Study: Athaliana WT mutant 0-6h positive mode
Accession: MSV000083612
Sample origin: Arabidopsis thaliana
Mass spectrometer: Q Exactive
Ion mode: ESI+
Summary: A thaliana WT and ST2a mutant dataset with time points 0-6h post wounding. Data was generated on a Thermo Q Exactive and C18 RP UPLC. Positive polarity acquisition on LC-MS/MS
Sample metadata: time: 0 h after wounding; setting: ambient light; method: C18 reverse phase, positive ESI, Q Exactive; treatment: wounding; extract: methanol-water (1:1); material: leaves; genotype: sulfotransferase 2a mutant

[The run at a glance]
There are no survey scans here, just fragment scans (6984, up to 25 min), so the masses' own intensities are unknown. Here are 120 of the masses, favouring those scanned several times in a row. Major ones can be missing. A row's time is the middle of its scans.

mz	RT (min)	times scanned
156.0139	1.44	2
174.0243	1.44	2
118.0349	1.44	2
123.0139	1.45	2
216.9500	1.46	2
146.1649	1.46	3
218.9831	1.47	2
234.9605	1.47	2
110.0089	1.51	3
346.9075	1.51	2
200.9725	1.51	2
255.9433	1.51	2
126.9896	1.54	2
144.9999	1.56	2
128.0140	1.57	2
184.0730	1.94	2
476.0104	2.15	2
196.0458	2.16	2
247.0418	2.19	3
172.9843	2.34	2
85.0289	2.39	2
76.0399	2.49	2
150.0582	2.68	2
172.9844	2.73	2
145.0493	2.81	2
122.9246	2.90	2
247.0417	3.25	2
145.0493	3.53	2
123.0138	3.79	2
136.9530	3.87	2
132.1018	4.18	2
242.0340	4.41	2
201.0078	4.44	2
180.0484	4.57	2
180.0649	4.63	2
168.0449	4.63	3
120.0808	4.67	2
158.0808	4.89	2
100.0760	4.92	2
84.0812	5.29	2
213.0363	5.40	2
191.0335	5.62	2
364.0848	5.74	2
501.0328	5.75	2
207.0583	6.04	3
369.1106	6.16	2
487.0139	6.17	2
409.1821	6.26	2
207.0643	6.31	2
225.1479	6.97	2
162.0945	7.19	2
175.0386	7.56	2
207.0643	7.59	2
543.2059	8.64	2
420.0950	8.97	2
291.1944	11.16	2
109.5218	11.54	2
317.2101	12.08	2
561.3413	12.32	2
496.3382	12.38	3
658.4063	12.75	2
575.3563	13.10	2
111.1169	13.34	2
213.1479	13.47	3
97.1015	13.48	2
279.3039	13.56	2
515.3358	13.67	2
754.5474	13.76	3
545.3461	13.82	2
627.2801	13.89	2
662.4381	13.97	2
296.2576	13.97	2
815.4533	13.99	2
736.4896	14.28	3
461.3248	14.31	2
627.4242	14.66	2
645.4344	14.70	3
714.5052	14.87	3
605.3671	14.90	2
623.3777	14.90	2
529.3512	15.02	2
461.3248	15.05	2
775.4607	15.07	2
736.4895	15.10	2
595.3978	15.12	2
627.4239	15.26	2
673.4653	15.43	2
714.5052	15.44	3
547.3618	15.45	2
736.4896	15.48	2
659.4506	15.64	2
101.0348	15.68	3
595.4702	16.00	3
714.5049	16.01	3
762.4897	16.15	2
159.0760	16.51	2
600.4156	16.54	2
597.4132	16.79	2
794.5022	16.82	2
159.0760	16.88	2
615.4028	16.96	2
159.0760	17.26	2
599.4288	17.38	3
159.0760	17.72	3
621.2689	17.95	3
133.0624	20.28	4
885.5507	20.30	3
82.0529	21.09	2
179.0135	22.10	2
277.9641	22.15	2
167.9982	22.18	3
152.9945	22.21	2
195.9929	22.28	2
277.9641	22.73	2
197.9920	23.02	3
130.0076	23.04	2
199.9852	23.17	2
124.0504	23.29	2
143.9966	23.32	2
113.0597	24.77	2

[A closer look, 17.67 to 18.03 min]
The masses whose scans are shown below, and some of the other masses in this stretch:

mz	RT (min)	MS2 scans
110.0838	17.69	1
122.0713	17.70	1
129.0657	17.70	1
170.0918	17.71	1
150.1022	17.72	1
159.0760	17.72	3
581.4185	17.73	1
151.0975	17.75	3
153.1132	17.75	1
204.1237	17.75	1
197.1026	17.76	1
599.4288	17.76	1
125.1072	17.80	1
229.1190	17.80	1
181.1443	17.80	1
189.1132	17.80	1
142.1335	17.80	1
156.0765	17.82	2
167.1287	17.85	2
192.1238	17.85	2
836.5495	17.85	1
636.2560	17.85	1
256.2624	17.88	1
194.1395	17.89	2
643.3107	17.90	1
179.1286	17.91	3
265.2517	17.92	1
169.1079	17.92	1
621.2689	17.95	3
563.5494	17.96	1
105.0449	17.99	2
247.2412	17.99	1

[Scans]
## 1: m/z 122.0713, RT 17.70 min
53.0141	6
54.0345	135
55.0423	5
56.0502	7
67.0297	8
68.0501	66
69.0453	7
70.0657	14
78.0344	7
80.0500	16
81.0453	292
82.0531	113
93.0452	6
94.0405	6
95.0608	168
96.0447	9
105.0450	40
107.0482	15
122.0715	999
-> Assigned ions: 95.0608 C5H7N2+, 81.0453 C4H5N2+, 54.0345 C3H4N+. Composition C6H8N3+; not identified further.

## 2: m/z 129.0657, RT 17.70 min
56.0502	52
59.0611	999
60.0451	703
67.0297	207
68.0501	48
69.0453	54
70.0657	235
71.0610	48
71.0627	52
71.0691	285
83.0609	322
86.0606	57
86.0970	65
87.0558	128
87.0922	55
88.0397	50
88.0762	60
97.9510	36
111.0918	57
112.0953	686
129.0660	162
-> Assigned product ions: 87.0558 C3H7N2O+, 83.0609 C4H7N2+, 70.0657 C4H8N+, 67.0297 C3H3N2+, 60.0451 C2H6NO+, 59.0611 C2H7N2+. Composition C5H9N2O2+; not identified further.

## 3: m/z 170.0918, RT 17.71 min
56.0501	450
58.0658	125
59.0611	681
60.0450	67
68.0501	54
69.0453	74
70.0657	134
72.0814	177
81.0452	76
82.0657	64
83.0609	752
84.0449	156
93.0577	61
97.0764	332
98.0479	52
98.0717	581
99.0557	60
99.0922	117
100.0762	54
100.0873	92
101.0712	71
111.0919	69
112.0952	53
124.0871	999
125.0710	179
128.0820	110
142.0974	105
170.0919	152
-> Peaks explained: 124.0871 C6H10N3+, 83.0609 C4H7N2+, 59.0611 C2H7N2+. Composition C7H12N3O2+; not identified further.

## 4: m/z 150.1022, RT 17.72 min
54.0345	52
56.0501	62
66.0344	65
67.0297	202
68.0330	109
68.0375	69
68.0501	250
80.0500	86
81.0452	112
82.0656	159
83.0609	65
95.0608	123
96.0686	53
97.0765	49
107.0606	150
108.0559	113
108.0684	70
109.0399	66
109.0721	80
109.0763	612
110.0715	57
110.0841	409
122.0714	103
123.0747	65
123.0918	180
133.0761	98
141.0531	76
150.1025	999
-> Assigned ions: 109.0763 C6H9N2+, 68.0501 C4H6N+. Composition C8H12N3+; not identified further.

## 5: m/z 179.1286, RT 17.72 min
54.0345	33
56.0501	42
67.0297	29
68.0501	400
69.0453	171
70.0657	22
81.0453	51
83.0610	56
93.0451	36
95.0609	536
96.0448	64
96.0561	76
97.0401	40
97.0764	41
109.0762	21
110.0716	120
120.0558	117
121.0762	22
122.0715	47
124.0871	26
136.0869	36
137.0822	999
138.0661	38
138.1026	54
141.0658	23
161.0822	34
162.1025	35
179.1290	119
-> Assigned product ions: 137.0822 C6H9N4+, 95.0609 C5H7N2+, 69.0453 C3H5N2+, 68.0501 C4H6N+. Composition C9H15N4+; not identified further.

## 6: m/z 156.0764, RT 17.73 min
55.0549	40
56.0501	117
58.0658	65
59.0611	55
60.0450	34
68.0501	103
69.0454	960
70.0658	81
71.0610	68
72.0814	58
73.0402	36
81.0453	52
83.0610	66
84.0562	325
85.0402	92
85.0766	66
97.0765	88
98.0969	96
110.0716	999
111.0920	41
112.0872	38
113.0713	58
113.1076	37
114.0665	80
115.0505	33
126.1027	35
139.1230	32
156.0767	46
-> Fragment formulas: 110.0716 C5H8N3+, 69.0454 C3H5N2+. Likely formula C6H9N3O2 ([M+H]+, ion C6H10N3O2+).
Chance of each structure for C6H9N3O2 [M+H]+:
- histidine, NC(Cc1c[nH]cn1)C(=O)O (14%)
- 3-(1-Pyrazolyl)-alanine, NC(Cn1cccn1)C(=O)O (7%)
- 2-(pyrazol-1-ylamino)propanoic acid, CC(Nn1cccn1)C(=O)O (7%)
- something else (72%)

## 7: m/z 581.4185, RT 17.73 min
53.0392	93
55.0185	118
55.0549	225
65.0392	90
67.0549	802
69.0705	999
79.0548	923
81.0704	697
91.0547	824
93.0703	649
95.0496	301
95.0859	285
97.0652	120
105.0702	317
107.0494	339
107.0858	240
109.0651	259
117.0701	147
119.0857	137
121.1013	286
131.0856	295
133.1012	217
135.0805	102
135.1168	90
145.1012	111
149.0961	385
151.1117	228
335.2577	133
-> Assigned ions: 91.0547 C7H7+, 79.0548 C6H7+, 69.0705 C5H9+, 67.0549 C5H7+. Best ion formula, uncertain: C37H57O5+.

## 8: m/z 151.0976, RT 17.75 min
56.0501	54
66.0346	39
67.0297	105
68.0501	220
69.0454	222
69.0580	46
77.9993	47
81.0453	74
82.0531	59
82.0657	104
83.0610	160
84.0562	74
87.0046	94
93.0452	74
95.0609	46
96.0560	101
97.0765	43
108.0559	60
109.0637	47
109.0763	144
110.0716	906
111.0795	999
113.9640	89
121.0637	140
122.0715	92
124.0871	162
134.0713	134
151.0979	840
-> Assigned product ions: 124.0871 C6H10N3+, 110.0716 C5H8N3+, 69.0454 C3H5N2+, 68.0501 C4H6N+. Composition C7H11N4+; not identified further.

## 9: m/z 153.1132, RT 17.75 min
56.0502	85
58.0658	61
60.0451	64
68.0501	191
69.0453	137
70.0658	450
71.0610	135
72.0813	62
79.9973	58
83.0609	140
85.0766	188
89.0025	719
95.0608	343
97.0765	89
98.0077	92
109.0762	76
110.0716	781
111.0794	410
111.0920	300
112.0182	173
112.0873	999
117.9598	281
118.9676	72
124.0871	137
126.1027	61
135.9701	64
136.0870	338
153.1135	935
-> Fragment formulas: 112.0873 C5H10N3+, 110.0716 C5H8N3+, 95.0608 C5H7N2+, 70.0658 C4H8N+. Composition C7H13N4+; not identified further.

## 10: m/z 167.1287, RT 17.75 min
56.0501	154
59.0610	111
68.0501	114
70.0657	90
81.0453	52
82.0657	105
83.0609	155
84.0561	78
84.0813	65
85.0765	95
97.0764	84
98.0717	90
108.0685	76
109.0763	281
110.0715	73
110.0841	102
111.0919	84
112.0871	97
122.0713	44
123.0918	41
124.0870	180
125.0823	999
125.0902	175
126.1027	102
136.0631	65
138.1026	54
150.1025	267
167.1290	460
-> Fragments: 150.1025 C8H12N3+, 125.0823 C5H9N4+, 124.0870 C6H10N3+, 109.0763 C6H9N2+. Composition C8H15N4+; not identified further.

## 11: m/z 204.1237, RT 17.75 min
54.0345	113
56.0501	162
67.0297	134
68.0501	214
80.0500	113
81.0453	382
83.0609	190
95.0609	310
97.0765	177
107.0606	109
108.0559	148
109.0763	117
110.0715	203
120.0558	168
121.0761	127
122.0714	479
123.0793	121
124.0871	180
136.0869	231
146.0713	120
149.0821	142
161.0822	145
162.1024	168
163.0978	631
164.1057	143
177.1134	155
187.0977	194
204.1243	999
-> Fragment formulas: 163.0978 C8H11N4+, 136.0869 C7H10N3+, 122.0714 C6H8N3+, 95.0609 C5H7N2+, 81.0453 C4H5N2+, 68.0501 C4H6N+. Composition C10H14N5+; not identified further.

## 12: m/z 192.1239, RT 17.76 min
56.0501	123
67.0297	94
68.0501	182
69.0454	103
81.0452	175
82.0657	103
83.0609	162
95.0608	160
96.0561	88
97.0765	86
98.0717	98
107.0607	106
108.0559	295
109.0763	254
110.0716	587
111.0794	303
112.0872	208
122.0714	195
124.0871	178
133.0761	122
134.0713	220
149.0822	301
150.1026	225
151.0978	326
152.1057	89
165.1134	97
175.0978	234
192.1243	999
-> Assigned ions: 151.0978 C7H11N4+, 149.0822 C7H9N4+, 110.0716 C5H8N3+. Composition C9H14N5+; not identified further.

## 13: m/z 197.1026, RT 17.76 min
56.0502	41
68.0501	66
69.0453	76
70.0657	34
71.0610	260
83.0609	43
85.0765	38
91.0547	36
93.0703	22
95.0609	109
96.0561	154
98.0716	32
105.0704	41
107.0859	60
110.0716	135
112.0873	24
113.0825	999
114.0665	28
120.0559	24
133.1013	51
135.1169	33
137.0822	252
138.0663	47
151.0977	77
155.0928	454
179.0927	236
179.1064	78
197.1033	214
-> Fragments: 179.0927 C8H11N4O+, 155.0928 C6H11N4O+, 137.0822 C6H9N4+, 113.0825 C4H9N4+, 96.0561 C4H6N3+, 71.0610 C3H7N2+. Likely formula C8H12N4O2 ([M+H]+, ion C8H13N4O2+).

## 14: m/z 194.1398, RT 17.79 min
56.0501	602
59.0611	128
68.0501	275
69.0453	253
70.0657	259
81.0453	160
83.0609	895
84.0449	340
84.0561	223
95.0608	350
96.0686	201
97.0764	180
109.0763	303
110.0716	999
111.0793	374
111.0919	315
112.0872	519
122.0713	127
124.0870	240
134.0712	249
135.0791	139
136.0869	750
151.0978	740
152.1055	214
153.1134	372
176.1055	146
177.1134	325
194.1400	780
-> Composition C9H16N5+; not identified further.

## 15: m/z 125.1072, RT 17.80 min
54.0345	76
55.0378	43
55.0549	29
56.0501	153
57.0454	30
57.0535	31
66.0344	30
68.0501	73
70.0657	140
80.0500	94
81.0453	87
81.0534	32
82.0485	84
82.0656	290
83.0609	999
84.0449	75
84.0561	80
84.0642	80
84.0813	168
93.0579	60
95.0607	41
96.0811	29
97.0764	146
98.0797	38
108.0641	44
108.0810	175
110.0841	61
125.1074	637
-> Assigned product ions: 108.0810 C7H10N+, 83.0609 C4H7N2+, 82.0656 C5H8N+. Composition C7H13N2+; not identified further.

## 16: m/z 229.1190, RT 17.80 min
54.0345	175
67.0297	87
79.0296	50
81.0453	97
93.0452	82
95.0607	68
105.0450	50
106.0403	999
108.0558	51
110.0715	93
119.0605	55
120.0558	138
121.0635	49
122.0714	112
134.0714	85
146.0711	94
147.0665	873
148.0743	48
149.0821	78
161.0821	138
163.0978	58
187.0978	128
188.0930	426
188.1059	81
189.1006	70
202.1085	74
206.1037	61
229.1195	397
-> Composition C11H13N6+; not identified further. This ion alone may not settle the call.

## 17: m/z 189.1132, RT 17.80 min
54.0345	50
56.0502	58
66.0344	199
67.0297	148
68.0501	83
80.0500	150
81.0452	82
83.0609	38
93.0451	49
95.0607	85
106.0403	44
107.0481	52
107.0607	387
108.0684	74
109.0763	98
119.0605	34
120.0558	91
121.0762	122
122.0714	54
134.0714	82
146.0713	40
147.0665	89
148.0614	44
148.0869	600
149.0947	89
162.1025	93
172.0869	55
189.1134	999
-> Assigned product ions: 148.0869 C8H10N3+, 107.0607 C6H7N2+, 66.0344 C4H4N+. Composition C10H13N4+; not identified further.

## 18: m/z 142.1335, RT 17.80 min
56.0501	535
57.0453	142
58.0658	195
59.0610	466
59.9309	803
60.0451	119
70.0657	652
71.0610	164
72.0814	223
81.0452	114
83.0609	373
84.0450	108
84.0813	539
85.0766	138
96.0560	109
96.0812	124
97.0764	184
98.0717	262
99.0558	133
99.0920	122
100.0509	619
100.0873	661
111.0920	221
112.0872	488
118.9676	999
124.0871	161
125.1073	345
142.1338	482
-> Assigned ions: 112.0872 C5H10N3+, 100.0873 C4H10N3+, 84.0813 C5H10N+, 70.0657 C4H8N+, 59.0610 C2H7N2+, 56.0501 C3H6N+. Composition C7H16N3+; not identified further.

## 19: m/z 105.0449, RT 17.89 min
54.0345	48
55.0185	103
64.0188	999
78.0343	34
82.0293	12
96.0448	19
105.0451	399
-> Best ion formula, uncertain: C6H5N2+. Possibly formed in the source.

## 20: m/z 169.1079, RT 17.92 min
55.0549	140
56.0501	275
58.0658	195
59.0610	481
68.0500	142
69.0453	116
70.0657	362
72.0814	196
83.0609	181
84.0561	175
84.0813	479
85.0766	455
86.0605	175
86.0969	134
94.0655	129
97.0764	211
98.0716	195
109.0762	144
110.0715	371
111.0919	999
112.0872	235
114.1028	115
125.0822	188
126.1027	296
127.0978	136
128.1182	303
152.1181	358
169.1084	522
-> Fragment formulas: 111.0919 C6H11N2+, 85.0766 C4H9N2+, 84.0813 C5H10N+, 59.0610 C2H7N2+. Composition C7H13N4O+; not identified further.

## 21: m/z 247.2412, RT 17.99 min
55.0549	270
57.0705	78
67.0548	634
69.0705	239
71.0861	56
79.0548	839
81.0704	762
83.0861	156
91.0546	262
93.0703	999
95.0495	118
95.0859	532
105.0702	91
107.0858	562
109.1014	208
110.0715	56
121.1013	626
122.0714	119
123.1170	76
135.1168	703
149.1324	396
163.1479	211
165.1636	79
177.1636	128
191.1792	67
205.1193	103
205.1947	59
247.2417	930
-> Assigned ions: 135.1168 C10H15+, 93.0703 C7H9+, 81.0704 C6H9+, 79.0548 C6H7+. Composition C18H31+; not identified further.

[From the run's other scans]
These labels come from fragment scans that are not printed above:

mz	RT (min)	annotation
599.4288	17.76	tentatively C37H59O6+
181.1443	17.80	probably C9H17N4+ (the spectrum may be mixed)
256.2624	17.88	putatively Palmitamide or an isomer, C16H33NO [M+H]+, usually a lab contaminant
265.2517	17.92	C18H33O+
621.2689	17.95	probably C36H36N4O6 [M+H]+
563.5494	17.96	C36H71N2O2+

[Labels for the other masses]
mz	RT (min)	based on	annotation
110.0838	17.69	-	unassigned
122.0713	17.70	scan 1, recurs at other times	C6H8N3+ (perhaps background, or a peak's tail)
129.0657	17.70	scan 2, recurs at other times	C5H9N2O2+ (perhaps background, or a peak's tail)
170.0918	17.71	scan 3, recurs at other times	C7H12N3O2+ (perhaps background, or a peak's tail)
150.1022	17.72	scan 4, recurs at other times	C8H12N3+ (perhaps background, or a peak's tail)
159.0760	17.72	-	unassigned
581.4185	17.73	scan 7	tentatively C37H57O5+
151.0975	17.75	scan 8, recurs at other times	C7H11N4+ (perhaps background, or a peak's tail)
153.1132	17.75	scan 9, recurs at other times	C7H13N4+ (perhaps background, or a peak's tail)
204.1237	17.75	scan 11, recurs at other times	C10H14N5+ (perhaps background, or a peak's tail)
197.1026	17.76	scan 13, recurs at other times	probably C8H12N4O2 [M+H]+ (perhaps background, or a peak's tail)
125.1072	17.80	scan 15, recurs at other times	C7H13N2+ (perhaps background, or a peak's tail)
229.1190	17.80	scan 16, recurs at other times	probably C11H13N6+ (perhaps background, or a peak's tail)
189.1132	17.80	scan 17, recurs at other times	C10H13N4+ (perhaps background, or a peak's tail)
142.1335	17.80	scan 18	C7H16N3+
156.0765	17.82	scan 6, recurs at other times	probably C6H9N3O2 [M+H]+ (perhaps background, or a peak's tail)
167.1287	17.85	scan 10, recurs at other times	C8H15N4+ (perhaps background, or a peak's tail)
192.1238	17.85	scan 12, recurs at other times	C9H14N5+ (perhaps background, or a peak's tail)
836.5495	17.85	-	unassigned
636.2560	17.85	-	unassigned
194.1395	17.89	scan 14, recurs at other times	C9H16N5+ (perhaps background, or a peak's tail)
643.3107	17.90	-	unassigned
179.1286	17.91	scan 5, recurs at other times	C9H15N4+ (perhaps background, or a peak's tail)
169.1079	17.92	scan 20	C7H13N4O+
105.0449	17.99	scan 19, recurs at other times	tentatively C6H5N2+ (perhaps background, or a peak's tail)
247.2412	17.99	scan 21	C18H31+